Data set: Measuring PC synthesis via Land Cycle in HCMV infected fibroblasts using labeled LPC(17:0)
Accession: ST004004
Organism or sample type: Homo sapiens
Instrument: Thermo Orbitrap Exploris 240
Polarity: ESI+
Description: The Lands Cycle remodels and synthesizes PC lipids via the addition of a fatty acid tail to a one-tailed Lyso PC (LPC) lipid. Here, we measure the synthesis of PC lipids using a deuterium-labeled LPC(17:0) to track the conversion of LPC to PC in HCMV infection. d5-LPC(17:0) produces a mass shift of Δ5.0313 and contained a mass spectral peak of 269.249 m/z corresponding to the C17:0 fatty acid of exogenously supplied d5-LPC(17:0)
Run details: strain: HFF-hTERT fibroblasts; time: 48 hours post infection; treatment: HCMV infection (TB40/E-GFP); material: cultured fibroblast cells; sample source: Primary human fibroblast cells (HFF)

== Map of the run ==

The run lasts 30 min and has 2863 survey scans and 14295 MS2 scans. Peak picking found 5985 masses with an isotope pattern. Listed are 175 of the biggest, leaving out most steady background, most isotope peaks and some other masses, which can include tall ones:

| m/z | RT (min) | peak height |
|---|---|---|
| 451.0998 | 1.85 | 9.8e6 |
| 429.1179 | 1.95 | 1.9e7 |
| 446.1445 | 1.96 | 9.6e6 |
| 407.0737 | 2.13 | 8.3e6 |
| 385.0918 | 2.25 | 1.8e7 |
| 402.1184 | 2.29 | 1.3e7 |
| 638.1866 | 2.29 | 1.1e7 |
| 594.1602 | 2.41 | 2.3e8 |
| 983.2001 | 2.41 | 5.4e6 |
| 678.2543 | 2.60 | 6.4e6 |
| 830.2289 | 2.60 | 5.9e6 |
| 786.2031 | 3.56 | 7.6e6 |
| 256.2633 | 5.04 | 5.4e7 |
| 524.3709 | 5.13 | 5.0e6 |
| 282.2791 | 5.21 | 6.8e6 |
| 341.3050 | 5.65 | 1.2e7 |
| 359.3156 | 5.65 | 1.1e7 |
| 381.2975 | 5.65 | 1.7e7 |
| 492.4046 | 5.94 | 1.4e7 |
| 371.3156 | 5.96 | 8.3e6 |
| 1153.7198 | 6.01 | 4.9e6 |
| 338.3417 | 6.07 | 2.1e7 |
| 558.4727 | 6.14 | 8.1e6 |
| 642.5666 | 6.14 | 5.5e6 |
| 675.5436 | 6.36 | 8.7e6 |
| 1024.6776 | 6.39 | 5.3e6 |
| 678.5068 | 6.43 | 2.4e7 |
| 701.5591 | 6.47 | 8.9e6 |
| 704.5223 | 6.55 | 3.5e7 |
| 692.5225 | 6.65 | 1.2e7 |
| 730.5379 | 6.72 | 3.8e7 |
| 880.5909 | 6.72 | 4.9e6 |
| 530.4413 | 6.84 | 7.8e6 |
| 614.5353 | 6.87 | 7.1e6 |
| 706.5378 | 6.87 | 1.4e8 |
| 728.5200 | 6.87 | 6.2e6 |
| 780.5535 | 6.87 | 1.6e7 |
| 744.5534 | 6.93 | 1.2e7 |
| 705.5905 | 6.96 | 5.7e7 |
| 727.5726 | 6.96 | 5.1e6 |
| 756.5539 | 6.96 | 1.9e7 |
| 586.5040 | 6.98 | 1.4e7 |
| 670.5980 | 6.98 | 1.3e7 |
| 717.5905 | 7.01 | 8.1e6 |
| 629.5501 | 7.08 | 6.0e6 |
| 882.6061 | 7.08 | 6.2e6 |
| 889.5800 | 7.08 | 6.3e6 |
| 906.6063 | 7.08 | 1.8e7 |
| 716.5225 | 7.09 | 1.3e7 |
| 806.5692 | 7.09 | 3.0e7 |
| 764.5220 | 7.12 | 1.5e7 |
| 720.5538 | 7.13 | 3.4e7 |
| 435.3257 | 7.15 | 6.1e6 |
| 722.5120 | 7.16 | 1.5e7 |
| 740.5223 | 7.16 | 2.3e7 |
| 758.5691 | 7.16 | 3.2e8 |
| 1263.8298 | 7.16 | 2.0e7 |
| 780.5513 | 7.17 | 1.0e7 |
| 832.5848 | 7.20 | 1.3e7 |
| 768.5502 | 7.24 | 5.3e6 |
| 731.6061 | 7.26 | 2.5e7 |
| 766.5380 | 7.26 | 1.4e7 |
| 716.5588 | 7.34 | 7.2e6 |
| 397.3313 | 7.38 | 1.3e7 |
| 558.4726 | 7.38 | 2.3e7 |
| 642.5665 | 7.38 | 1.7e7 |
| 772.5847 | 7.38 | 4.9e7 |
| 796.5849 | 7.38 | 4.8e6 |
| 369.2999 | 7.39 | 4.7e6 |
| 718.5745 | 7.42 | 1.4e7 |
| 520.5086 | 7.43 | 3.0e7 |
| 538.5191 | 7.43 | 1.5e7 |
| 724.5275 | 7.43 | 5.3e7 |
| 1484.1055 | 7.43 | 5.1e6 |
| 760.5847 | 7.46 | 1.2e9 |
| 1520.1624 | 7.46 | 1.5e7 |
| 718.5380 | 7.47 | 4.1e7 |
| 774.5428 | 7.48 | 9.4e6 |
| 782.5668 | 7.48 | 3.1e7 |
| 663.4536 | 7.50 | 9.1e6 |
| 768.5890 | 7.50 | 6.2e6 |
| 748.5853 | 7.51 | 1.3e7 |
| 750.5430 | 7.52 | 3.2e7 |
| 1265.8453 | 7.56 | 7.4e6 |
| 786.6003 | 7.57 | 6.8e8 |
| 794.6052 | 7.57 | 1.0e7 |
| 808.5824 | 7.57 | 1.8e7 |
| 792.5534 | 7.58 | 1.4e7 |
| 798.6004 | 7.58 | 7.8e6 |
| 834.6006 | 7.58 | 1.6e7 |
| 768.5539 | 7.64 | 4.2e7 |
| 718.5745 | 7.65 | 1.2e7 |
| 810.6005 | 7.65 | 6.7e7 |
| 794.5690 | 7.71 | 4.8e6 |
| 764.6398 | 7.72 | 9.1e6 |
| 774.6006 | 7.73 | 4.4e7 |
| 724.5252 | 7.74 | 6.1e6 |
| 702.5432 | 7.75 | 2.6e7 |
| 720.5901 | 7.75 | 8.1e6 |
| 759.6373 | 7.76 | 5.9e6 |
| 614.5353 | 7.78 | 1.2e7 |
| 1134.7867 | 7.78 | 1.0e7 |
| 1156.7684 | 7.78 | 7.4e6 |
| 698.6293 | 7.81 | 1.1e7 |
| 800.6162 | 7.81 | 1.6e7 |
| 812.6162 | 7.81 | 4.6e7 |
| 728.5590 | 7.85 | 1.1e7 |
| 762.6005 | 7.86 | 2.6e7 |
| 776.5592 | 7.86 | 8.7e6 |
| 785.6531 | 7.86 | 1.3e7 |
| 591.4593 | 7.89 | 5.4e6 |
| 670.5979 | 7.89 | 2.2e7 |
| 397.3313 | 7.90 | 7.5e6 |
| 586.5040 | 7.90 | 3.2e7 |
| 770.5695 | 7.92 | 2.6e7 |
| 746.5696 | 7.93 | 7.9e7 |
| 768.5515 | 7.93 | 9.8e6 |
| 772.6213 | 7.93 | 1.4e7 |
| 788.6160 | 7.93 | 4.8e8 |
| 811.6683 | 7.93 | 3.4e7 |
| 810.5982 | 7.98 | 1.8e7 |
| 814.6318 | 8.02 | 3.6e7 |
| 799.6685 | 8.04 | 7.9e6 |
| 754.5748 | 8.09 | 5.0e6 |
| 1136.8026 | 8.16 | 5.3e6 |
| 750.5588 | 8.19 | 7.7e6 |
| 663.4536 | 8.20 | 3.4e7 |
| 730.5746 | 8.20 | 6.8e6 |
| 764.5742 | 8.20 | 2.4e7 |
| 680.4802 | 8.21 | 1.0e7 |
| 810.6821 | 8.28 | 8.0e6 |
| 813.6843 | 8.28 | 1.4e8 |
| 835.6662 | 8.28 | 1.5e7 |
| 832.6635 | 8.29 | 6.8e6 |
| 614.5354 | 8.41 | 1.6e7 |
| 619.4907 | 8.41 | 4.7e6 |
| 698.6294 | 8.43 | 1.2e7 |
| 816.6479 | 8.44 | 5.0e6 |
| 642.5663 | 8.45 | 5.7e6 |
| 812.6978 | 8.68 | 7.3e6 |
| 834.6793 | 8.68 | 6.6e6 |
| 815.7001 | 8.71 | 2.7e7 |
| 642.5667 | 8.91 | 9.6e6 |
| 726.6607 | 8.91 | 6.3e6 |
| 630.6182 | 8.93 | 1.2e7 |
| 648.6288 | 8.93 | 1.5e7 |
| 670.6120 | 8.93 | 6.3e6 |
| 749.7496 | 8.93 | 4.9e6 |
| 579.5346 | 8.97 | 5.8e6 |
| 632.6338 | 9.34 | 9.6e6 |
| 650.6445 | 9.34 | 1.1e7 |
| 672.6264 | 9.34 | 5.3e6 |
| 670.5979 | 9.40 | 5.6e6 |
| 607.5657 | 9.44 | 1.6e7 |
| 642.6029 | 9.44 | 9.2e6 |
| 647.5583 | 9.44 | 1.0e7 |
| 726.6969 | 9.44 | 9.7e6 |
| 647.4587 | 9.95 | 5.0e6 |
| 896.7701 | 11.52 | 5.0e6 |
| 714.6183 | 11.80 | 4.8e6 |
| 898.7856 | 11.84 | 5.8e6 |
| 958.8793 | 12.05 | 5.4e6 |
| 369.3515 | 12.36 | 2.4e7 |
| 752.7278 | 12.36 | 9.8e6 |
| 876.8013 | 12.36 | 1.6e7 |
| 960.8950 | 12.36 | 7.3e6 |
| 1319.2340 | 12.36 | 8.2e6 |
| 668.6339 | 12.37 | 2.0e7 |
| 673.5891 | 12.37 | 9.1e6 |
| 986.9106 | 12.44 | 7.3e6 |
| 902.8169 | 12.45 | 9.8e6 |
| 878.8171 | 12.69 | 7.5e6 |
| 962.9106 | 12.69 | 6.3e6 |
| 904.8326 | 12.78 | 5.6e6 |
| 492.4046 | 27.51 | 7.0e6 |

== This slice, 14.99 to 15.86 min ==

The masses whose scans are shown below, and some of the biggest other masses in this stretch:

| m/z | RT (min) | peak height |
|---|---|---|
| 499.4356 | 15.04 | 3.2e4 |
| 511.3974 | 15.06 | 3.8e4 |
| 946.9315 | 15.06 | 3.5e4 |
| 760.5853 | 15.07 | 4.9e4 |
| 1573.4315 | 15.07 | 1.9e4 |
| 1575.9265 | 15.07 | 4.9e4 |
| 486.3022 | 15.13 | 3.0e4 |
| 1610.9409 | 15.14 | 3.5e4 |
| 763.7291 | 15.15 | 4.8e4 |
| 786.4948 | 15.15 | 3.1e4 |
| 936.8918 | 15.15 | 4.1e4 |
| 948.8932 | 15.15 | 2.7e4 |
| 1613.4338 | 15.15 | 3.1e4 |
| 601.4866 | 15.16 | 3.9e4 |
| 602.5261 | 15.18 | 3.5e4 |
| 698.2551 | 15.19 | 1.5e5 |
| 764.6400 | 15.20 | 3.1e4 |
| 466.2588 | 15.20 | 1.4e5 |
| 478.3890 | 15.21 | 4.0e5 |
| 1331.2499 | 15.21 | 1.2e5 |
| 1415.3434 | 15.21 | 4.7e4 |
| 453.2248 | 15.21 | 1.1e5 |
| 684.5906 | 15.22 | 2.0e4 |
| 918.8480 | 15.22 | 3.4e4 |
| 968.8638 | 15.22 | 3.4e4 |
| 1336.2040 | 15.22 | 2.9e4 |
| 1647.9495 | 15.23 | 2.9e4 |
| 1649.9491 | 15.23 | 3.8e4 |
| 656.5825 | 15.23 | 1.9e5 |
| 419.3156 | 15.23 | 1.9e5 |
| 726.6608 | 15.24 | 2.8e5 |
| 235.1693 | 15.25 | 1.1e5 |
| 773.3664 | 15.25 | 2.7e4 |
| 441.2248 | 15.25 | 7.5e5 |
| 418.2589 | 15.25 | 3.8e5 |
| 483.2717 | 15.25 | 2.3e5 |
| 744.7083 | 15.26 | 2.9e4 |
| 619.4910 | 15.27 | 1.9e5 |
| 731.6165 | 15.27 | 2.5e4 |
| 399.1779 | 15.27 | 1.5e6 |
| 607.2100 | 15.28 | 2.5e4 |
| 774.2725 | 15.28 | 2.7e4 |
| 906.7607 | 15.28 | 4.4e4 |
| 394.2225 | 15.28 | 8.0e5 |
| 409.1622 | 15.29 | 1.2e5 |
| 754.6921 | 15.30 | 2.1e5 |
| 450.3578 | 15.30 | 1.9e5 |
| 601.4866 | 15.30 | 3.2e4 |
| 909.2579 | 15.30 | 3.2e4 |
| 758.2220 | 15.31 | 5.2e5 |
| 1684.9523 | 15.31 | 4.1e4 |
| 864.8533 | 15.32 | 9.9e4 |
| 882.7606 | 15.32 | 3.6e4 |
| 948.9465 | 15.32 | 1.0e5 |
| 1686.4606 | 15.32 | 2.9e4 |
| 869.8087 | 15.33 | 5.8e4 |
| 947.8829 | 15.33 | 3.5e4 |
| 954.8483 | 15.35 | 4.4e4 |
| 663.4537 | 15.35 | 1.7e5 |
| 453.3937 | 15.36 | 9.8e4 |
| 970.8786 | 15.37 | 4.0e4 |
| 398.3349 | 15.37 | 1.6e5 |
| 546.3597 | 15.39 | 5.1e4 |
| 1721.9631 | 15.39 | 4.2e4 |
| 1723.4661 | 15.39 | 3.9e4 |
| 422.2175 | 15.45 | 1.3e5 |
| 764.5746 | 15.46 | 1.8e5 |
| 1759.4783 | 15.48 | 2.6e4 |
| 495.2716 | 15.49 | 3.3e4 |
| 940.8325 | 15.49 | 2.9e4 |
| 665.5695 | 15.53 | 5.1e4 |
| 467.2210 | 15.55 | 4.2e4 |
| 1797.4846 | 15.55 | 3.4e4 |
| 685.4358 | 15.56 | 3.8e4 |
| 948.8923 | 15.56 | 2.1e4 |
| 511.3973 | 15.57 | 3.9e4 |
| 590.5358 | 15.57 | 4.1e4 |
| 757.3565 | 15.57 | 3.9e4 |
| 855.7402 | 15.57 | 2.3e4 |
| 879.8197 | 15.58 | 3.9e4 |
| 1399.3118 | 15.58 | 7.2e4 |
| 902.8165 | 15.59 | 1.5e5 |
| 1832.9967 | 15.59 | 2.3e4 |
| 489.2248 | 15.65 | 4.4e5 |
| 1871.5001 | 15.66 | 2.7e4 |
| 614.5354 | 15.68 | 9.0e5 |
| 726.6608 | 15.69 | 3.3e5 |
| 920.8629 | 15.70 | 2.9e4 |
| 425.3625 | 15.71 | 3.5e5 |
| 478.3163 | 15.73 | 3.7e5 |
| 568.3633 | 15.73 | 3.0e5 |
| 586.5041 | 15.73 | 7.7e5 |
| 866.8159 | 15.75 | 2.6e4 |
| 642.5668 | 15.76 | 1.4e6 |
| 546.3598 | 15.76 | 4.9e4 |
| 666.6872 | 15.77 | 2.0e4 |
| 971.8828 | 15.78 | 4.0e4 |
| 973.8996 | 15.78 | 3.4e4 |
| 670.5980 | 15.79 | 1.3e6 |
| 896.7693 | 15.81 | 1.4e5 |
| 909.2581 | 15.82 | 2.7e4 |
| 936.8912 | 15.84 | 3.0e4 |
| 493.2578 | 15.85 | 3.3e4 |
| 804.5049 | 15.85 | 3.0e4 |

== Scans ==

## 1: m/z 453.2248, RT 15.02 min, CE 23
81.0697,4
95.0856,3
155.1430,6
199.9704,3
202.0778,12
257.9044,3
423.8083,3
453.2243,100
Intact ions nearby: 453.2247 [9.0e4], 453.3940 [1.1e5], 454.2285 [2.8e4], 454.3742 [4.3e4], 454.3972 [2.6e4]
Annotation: Unknown. The spectrum may be mixed.

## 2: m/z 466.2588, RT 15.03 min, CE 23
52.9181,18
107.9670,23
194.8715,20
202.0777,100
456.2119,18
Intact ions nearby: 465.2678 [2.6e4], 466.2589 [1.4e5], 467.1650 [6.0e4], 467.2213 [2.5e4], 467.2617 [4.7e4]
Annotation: Tentative formulas, best first: C28H36NO5+ 0.12.

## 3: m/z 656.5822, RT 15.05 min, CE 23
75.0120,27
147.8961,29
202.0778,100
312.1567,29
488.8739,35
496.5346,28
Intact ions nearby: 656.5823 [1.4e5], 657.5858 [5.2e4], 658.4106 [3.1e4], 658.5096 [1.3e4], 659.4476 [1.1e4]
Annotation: Best ion formula, uncertain: C39H78NO6+. This scan alone may not settle the call.

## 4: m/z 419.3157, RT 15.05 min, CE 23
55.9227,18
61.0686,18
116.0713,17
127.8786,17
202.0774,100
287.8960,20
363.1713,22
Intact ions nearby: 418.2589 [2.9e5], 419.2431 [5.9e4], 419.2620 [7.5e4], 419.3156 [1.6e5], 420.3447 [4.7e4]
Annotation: Best ion formula, uncertain: C26H43O4+. This scan alone may not settle the call.

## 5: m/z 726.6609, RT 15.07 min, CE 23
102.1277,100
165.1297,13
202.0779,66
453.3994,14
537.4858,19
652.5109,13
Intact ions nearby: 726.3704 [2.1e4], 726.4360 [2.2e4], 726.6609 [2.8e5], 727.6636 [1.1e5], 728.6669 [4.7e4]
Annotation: Ion formula C44H88NO6+; adduct and structure open.

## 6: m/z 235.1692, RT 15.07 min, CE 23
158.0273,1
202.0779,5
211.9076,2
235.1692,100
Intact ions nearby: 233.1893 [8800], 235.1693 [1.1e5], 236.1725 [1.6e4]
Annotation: Best ion formula, uncertain: C15H23O2+. This scan alone may not settle the call.

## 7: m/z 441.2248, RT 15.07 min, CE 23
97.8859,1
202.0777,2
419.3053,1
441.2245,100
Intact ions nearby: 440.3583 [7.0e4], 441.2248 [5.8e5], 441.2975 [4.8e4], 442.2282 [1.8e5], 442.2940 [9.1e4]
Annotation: Best ion formula, uncertain: C24H34NaO6+. Another ion of the same compound would help confirm this. Confidence 0.82.
Fragment ions:
- 441.2245 C24H34NaO6+ (precursor)
- 202.0777 C16H10+•

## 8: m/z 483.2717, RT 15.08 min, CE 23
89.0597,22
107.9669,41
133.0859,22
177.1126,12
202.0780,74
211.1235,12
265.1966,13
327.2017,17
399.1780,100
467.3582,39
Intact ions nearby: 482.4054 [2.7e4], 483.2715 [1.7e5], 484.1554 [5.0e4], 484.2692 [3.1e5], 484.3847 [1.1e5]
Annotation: Unassigned.

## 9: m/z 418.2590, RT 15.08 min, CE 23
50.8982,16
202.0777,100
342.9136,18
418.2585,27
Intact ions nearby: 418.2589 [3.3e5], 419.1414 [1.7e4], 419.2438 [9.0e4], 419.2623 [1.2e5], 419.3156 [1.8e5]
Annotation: Best ion formula, uncertain: C24H36NO5+. Another ion of the same compound would help confirm this. Confidence 0.68.
Fragment ions:
- 418.2585 C24H36NO5+ (precursor)
- 202.0777 C16H10+•

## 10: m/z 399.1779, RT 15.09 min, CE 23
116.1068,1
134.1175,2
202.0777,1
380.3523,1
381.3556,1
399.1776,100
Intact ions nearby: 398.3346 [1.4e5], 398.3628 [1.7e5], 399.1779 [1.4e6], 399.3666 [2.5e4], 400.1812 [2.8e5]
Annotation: Best ion formula, uncertain: C21H28NaO6+. Another ion of the same compound would help confirm this.

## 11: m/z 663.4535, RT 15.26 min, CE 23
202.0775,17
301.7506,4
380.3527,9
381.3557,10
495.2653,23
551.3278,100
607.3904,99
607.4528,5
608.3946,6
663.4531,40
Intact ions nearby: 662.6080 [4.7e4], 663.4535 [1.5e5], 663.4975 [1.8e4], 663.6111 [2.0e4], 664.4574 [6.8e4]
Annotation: [M+H]+ of C42H63O4P, probably Tris(2,4-di-tert-butylphenyl)phosphate, CC(C)(C)c1ccc(OP(=O)(Oc2ccc(C(C)(C)C)cc2C(C)(C)C)Oc2ccc(C(C)(C)C)cc2C(C)(C)C)c(C(C)(C)C)c1. Confidence 0.77. Class: Organic phosphoric acids and derivatives.
Fragment ions:
- 663.4531 C42H64O4P+ (precursor)
- 607.3904 C38H56O4P+ (C4H8 lost)
- 551.3278 C34H48O4P+
- 495.2653 C30H40O4P+
- 202.0775 C16H10+•
Possible structures for C42H63O4P [M+H]+ (probability):
- Tris(2,4-di-tert-butylphenyl)phosphate, CC(C)(C)c1ccc(OP(=O)(Oc2ccc(C(C)(C)C)cc2C(C)(C)C)Oc2ccc(C(C)(C)C)cc2C(C)(C)C)c(C(C)(C)C)c1, p=0.77
- none of these, p=0.23

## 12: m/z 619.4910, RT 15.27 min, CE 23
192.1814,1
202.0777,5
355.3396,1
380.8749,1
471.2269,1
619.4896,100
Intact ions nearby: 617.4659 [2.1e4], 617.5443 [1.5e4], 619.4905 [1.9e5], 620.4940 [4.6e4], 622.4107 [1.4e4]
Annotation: Best ion formula, uncertain: C36H68NaO6+. This scan alone may not settle the call.

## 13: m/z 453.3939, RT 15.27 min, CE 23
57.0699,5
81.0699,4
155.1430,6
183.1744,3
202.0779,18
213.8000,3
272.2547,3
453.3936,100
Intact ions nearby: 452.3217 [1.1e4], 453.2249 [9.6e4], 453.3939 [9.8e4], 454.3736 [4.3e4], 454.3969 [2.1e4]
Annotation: Best ion formula, uncertain: C28H53O4+.

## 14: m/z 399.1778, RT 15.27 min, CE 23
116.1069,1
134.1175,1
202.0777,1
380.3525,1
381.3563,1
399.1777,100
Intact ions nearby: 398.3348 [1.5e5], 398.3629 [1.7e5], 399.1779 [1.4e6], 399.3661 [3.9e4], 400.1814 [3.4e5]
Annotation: Best ion formula, uncertain: C21H28NaO6+. Another ion of the same compound would help confirm this.

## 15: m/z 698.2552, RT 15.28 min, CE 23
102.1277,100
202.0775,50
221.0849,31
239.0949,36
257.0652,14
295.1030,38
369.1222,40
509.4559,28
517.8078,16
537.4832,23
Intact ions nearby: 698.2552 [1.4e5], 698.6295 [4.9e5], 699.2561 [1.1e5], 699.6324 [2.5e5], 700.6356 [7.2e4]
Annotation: No annotation. The spectrum may be mixed.

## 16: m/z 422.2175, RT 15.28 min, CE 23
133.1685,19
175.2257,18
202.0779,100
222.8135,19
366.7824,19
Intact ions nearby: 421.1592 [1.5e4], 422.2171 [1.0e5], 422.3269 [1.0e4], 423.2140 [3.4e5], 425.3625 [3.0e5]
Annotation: Best ion formula, uncertain: C22H32NO7+. Another ion of the same compound would help confirm this. Confidence 0.60.
Fragment ions:
- 202.0779 C16H10+•

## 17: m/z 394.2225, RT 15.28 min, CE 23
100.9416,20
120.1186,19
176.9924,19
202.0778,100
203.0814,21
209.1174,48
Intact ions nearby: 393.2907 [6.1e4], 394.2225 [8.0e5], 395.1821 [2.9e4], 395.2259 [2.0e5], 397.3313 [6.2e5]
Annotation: [M+NH4]+ of C21H28O6; a weak lead is Bisphenol A bis(2,3-dihydroxypropyl) ether, CC(C)(c1ccc(OCC(O)CO)cc1)c1ccc(OCC(O)CO)cc1 or something close to it. This scan alone may not settle the call. Confidence 0.51.
Fragment ions:
- 209.1174 C12H17O3+
- 202.0778 C16H10+•
Possible structures for C21H28O6 [M+NH4]+ (probability):
- Bisphenol A bis(2,3-dihydroxypropyl) ether, CC(C)(c1ccc(OCC(O)CO)cc1)c1ccc(OCC(O)CO)cc1, p=0.30
- none of these, p=0.70

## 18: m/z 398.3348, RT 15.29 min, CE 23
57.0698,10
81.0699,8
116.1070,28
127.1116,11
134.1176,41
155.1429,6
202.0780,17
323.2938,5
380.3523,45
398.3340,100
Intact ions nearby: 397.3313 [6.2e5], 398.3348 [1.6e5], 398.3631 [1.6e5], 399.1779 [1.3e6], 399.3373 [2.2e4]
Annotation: Ion formula C24H45O4+; adduct and structure open. The selected precursor is its M+1 isotope peak.

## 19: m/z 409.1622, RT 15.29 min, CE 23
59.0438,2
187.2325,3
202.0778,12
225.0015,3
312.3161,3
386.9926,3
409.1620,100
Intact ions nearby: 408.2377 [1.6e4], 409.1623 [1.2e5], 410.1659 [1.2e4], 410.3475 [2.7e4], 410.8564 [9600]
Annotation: Best ion formula, uncertain: C22H26NaO6+. Another ion of the same compound would help confirm this.

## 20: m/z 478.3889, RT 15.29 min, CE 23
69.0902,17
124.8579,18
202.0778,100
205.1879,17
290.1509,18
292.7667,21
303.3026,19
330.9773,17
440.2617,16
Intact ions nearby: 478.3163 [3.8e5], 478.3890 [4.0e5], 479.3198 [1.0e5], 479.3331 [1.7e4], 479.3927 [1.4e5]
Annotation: Best ion formula, uncertain: C29H52NO4+. This scan alone may not settle the call. Much of the strong signal is not assigned to this ion.

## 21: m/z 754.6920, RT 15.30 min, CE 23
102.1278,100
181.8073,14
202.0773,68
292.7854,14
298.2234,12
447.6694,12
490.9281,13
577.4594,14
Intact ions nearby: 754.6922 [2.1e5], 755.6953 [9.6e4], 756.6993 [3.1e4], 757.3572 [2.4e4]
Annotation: Best ion formula, uncertain: C46H92NO6+.

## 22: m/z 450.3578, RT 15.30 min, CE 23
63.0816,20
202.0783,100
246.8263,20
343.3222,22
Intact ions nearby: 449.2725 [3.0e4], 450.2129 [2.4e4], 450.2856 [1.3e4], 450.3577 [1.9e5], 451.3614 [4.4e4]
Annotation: Best ion formula, uncertain: C27H48NO4+.

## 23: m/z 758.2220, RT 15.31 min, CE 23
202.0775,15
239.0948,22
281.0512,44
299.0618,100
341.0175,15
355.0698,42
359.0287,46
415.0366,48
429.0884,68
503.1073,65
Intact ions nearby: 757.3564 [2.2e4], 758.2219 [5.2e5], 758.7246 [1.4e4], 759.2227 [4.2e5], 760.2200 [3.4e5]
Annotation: No annotation.

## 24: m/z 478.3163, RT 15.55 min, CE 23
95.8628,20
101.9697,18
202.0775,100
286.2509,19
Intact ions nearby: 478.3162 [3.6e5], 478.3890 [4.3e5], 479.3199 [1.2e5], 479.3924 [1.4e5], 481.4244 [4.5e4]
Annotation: Best ion formula, uncertain: C27H44NO6+. This scan alone may not settle the call. Confidence 0.87. The spectrum may be mixed.
Fragment ions:
- 202.0775 C16H10+•
Possible structures for C27H40O6 [M+NH4]+ (probability):
- neovibsanin L, COC(C)(C)C=CCC1(C)CC=C2COC3CC(C)(OC)OC23C1C=COC(=O)C=C(C)C, p=0.22
- COCC1=CCC(C)(CC=CC(C)(C)OC)C(C=COC(=O)C=C(C)C)C(CC(C)=O)C1=O, p=0.03
- none of these, p=0.75

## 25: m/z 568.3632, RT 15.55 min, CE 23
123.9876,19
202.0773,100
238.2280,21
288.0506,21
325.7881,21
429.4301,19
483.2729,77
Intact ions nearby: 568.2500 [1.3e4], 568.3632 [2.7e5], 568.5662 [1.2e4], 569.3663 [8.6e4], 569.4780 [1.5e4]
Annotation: Tentative formulas, best first: C34H50NO6+ 0.65. Assuming C34H50NO6+: peaks explained: 483.2729 C29H39O6+, 288.0506 C14H10NO6+, 123.9876 CH2NO6+.

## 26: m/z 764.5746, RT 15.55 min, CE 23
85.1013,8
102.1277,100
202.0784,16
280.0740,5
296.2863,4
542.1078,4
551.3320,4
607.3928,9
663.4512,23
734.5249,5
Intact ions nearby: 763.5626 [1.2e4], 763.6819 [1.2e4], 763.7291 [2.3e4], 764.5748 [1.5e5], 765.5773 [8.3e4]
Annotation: Unknown.

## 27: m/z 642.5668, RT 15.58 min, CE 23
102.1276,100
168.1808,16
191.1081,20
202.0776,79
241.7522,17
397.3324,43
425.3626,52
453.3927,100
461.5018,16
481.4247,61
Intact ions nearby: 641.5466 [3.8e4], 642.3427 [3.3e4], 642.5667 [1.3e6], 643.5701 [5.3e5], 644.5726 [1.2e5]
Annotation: Ion formula C38H76NO6+; adduct and structure open. Confidence 1.00. Class: Glycerolipids.
Fragment ions:
- 481.4247 C30H57O4+
- 453.3927 C28H53O4+
- 425.3626 C26H49O4+

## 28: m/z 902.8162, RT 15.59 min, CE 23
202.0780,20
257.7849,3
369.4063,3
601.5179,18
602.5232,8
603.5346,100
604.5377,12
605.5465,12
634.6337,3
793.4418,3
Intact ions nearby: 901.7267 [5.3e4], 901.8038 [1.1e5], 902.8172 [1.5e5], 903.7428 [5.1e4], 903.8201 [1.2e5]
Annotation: [M+NH4]+ of TG 54:3, C57H104O6 (rule-based lipid annotation).
Fragment ions:
- 603.5346 C39H71O4+
- 601.5179 C39H69O4+
- 202.0780 C16H10+•

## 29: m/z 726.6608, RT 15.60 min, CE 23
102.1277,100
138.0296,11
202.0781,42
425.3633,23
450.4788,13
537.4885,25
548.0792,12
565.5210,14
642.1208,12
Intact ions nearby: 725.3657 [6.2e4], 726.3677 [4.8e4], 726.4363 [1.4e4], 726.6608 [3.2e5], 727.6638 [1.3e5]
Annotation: Ion formula C44H88NO6+; adduct and structure open. Confidence 1.00. Class: Glycerolipids.
Fragment ions:
- 537.4885 C34H65O4+
- 425.3633 C26H49O4+

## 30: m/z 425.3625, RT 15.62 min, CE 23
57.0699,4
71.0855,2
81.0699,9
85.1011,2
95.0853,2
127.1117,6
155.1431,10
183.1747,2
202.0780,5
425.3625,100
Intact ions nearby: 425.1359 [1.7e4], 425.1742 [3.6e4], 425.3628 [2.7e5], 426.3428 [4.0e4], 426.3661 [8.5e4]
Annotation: Ion formula C26H49O4+; adduct and structure open. May be an in-source fragment. Confidence 1.00.
Fragment ions:
- 425.3625 C26H49O4+ (precursor)
- 183.1747 C12H23O+
- 155.1431 C10H19O+
- 127.1117 C8H15O+
- 95.0853 C7H11+
- 85.1011 C6H13+
- 81.0699 C6H9+
- 71.0855 C5H11+
- 57.0699 C4H9+

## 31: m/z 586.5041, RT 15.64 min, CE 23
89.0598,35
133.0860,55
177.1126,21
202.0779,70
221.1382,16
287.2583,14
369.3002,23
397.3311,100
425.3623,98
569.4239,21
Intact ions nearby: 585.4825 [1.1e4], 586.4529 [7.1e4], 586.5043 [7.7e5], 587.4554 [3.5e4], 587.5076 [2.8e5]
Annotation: Best ion formula, uncertain: C34H68NO6+.
Fragment ions:
- 425.3623 C26H49O4+
- 397.3311 C24H45O4+
- 369.3002 C22H41O4+
- 287.2583 C17H35O3+

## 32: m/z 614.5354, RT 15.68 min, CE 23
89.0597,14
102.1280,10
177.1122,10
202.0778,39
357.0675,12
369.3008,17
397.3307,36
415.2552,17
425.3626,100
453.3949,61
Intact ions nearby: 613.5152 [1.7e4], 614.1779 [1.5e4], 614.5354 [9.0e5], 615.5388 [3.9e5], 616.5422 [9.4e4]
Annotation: Ion C36H72NO6+, likely [M+NH4]+ of C36H68O6; structure open. Confidence 0.98. Class: Glycerolipids.
Fragment ions:
- 453.3949 C28H53O4+
- 425.3626 C26H49O4+
- 397.3307 C24H45O4+
- 369.3008 C22H41O4+

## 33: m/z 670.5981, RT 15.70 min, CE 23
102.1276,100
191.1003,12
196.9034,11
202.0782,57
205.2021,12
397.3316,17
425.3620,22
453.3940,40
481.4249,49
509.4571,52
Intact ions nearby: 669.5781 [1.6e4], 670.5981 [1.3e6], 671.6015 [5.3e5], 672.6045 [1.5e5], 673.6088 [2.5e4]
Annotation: Ion formula C40H80NO6+; adduct and structure open. Confidence 0.97. Class: Glycerolipids.
Fragment ions:
- 509.4571 C32H61O4+
- 481.4249 C30H57O4+
- 453.3940 C28H53O4+
- 425.3620 C26H49O4+
- 397.3316 C24H45O4+

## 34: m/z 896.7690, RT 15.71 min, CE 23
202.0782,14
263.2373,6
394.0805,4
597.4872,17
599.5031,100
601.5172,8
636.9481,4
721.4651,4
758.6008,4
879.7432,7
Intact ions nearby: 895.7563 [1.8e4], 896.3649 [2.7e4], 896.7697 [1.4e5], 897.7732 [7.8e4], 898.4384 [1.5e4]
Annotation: triacylglycerol; TG 54:6; C57H98O6; [M+NH4]+.
Fragment ions:
- 879.7432 C57H99O6+ (NH3 lost)
- 601.5172 C39H69O4+
- 599.5031 C39H67O4+
- 597.4872 C39H65O4+
- 263.2373 C18H31O+
- 202.0782 C16H10+•

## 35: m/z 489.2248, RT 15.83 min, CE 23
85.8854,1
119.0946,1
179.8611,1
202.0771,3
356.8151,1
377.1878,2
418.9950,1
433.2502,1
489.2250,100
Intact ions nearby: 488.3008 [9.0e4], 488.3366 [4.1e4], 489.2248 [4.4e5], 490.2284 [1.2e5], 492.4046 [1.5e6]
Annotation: No confident match or formula.

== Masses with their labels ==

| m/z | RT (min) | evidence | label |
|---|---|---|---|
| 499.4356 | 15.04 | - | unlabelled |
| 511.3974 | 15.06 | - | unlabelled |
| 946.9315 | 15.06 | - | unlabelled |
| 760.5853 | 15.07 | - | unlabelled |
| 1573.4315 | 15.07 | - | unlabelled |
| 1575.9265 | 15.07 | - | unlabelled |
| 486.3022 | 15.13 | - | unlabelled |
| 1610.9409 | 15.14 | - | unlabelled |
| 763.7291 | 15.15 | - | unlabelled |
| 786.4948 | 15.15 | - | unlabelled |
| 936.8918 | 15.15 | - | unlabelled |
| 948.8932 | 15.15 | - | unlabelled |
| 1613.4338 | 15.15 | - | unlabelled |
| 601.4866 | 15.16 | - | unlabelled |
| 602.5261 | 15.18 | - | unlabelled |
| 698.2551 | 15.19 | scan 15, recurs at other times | unlabelled (perhaps background, or a peak's tail) |
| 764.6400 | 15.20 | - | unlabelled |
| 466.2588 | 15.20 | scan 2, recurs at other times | unlabelled (perhaps background, or a peak's tail) |
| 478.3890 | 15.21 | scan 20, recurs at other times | tentatively C29H52NO4+ (the spectrum may be mixed) (perhaps background, or a peak's tail) |
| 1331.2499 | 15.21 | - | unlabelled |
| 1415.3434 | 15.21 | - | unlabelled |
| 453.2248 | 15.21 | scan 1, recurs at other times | unlabelled (perhaps background, or a peak's tail) |
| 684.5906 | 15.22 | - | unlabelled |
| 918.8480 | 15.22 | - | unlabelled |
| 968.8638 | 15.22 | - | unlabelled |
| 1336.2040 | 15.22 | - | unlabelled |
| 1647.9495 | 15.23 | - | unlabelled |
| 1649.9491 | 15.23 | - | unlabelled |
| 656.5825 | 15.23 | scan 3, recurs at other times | tentatively C39H78NO6+ (perhaps background, or a peak's tail) |
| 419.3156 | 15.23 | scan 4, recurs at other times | tentatively C26H43O4+ (perhaps background, or a peak's tail) |
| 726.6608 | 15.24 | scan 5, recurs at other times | probably C44H88NO6+ (perhaps background, or a peak's tail) |
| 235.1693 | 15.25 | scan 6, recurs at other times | tentatively C15H23O2+ (perhaps background, or a peak's tail) |
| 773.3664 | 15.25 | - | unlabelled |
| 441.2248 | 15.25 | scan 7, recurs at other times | tentatively C24H34NaO6+ (perhaps background, or a peak's tail) |
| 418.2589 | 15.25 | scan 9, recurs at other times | tentatively C24H36NO5+ (perhaps background, or a peak's tail) |
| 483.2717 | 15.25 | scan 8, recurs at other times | unlabelled (perhaps background, or a peak's tail) |
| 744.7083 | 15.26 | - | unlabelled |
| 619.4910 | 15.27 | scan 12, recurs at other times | tentatively C36H68NaO6+ (perhaps background, or a peak's tail) |
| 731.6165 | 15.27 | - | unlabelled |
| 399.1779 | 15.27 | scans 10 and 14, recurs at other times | tentatively C21H28NaO6+ (perhaps background, or a peak's tail) |
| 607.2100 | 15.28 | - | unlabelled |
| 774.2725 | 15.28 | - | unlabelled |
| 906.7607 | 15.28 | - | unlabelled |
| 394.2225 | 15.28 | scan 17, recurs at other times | tentatively Bisphenol A bis(2,3-dihydroxypropyl) ether or an isomer, C21H28O6 [M+NH4]+, usually a lab contaminant (perhaps background, or a peak's tail) |
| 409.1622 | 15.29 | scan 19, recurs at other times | tentatively C22H26NaO6+ (perhaps background, or a peak's tail) |
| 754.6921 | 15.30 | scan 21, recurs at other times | tentatively C46H92NO6+ (perhaps background, or a peak's tail) |
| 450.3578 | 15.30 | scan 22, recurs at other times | tentatively C27H48NO4+ (perhaps background, or a peak's tail) |
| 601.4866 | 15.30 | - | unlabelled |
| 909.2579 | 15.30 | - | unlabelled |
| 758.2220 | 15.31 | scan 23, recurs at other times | unlabelled (perhaps background, or a peak's tail) |
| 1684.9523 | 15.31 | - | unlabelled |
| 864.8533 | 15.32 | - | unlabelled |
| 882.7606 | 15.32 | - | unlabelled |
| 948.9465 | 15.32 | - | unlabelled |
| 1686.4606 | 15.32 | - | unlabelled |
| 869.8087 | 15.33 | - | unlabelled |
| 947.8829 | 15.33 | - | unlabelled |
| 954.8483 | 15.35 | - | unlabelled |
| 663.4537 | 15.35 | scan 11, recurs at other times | likely Tris(2,4-di-tert-butylphenyl)phosphate, C42H63O4P [M+H]+, usually a lab contaminant (perhaps background, or a peak's tail) |
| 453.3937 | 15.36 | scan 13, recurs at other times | tentatively C28H53O4+ (perhaps background, or a peak's tail) |
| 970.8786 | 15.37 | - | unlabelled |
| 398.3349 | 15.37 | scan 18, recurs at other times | perhaps an isotope peak of C24H45O4+ (perhaps background, or a peak's tail) |
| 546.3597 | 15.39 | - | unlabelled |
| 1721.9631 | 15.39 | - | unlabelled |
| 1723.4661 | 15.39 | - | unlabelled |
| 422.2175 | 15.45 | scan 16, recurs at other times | tentatively C22H32NO7+ (perhaps background, or a peak's tail) |
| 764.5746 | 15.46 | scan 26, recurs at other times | unlabelled (perhaps background, or a peak's tail) |
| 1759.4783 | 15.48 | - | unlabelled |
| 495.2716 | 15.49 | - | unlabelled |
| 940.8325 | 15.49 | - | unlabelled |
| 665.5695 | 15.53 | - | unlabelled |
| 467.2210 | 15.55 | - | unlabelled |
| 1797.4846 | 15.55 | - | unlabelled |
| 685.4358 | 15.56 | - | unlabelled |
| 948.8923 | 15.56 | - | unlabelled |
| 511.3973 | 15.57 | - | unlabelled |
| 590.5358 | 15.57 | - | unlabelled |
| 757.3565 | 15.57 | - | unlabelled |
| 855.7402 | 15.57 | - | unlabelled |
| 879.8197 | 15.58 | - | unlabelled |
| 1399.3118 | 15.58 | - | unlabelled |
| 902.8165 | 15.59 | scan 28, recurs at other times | TG 54:3, C57H104O6 [M+NH4]+ (perhaps background, or a peak's tail) |
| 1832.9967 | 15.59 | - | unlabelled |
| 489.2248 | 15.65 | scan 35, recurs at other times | unlabelled (perhaps background, or a peak's tail) |
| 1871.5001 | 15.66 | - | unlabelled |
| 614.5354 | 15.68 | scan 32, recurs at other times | probably C36H68O6 [M+NH4]+ (perhaps background, or a peak's tail) |
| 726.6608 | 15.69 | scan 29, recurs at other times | C44H88NO6+ (perhaps background, or a peak's tail) |
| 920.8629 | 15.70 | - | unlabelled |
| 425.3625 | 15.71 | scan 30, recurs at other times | C26H49O4+ (perhaps background, or a peak's tail) |
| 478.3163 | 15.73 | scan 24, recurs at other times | tentatively C27H44NO6+ (the spectrum may be mixed) (perhaps background, or a peak's tail) |
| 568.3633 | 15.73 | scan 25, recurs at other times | unlabelled (perhaps background, or a peak's tail) |
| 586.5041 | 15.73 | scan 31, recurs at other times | tentatively C34H68NO6+ (perhaps background, or a peak's tail) |
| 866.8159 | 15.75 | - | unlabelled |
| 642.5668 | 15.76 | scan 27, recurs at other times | C38H76NO6+ (perhaps background, or a peak's tail) |
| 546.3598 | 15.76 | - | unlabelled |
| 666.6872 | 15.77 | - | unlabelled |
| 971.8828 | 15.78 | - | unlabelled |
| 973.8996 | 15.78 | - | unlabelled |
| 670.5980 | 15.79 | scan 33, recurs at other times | C40H80NO6+ (perhaps background, or a peak's tail) |
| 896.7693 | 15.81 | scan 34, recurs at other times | TG 54:6, C57H98O6 [M+NH4]+ (perhaps background, or a peak's tail) |
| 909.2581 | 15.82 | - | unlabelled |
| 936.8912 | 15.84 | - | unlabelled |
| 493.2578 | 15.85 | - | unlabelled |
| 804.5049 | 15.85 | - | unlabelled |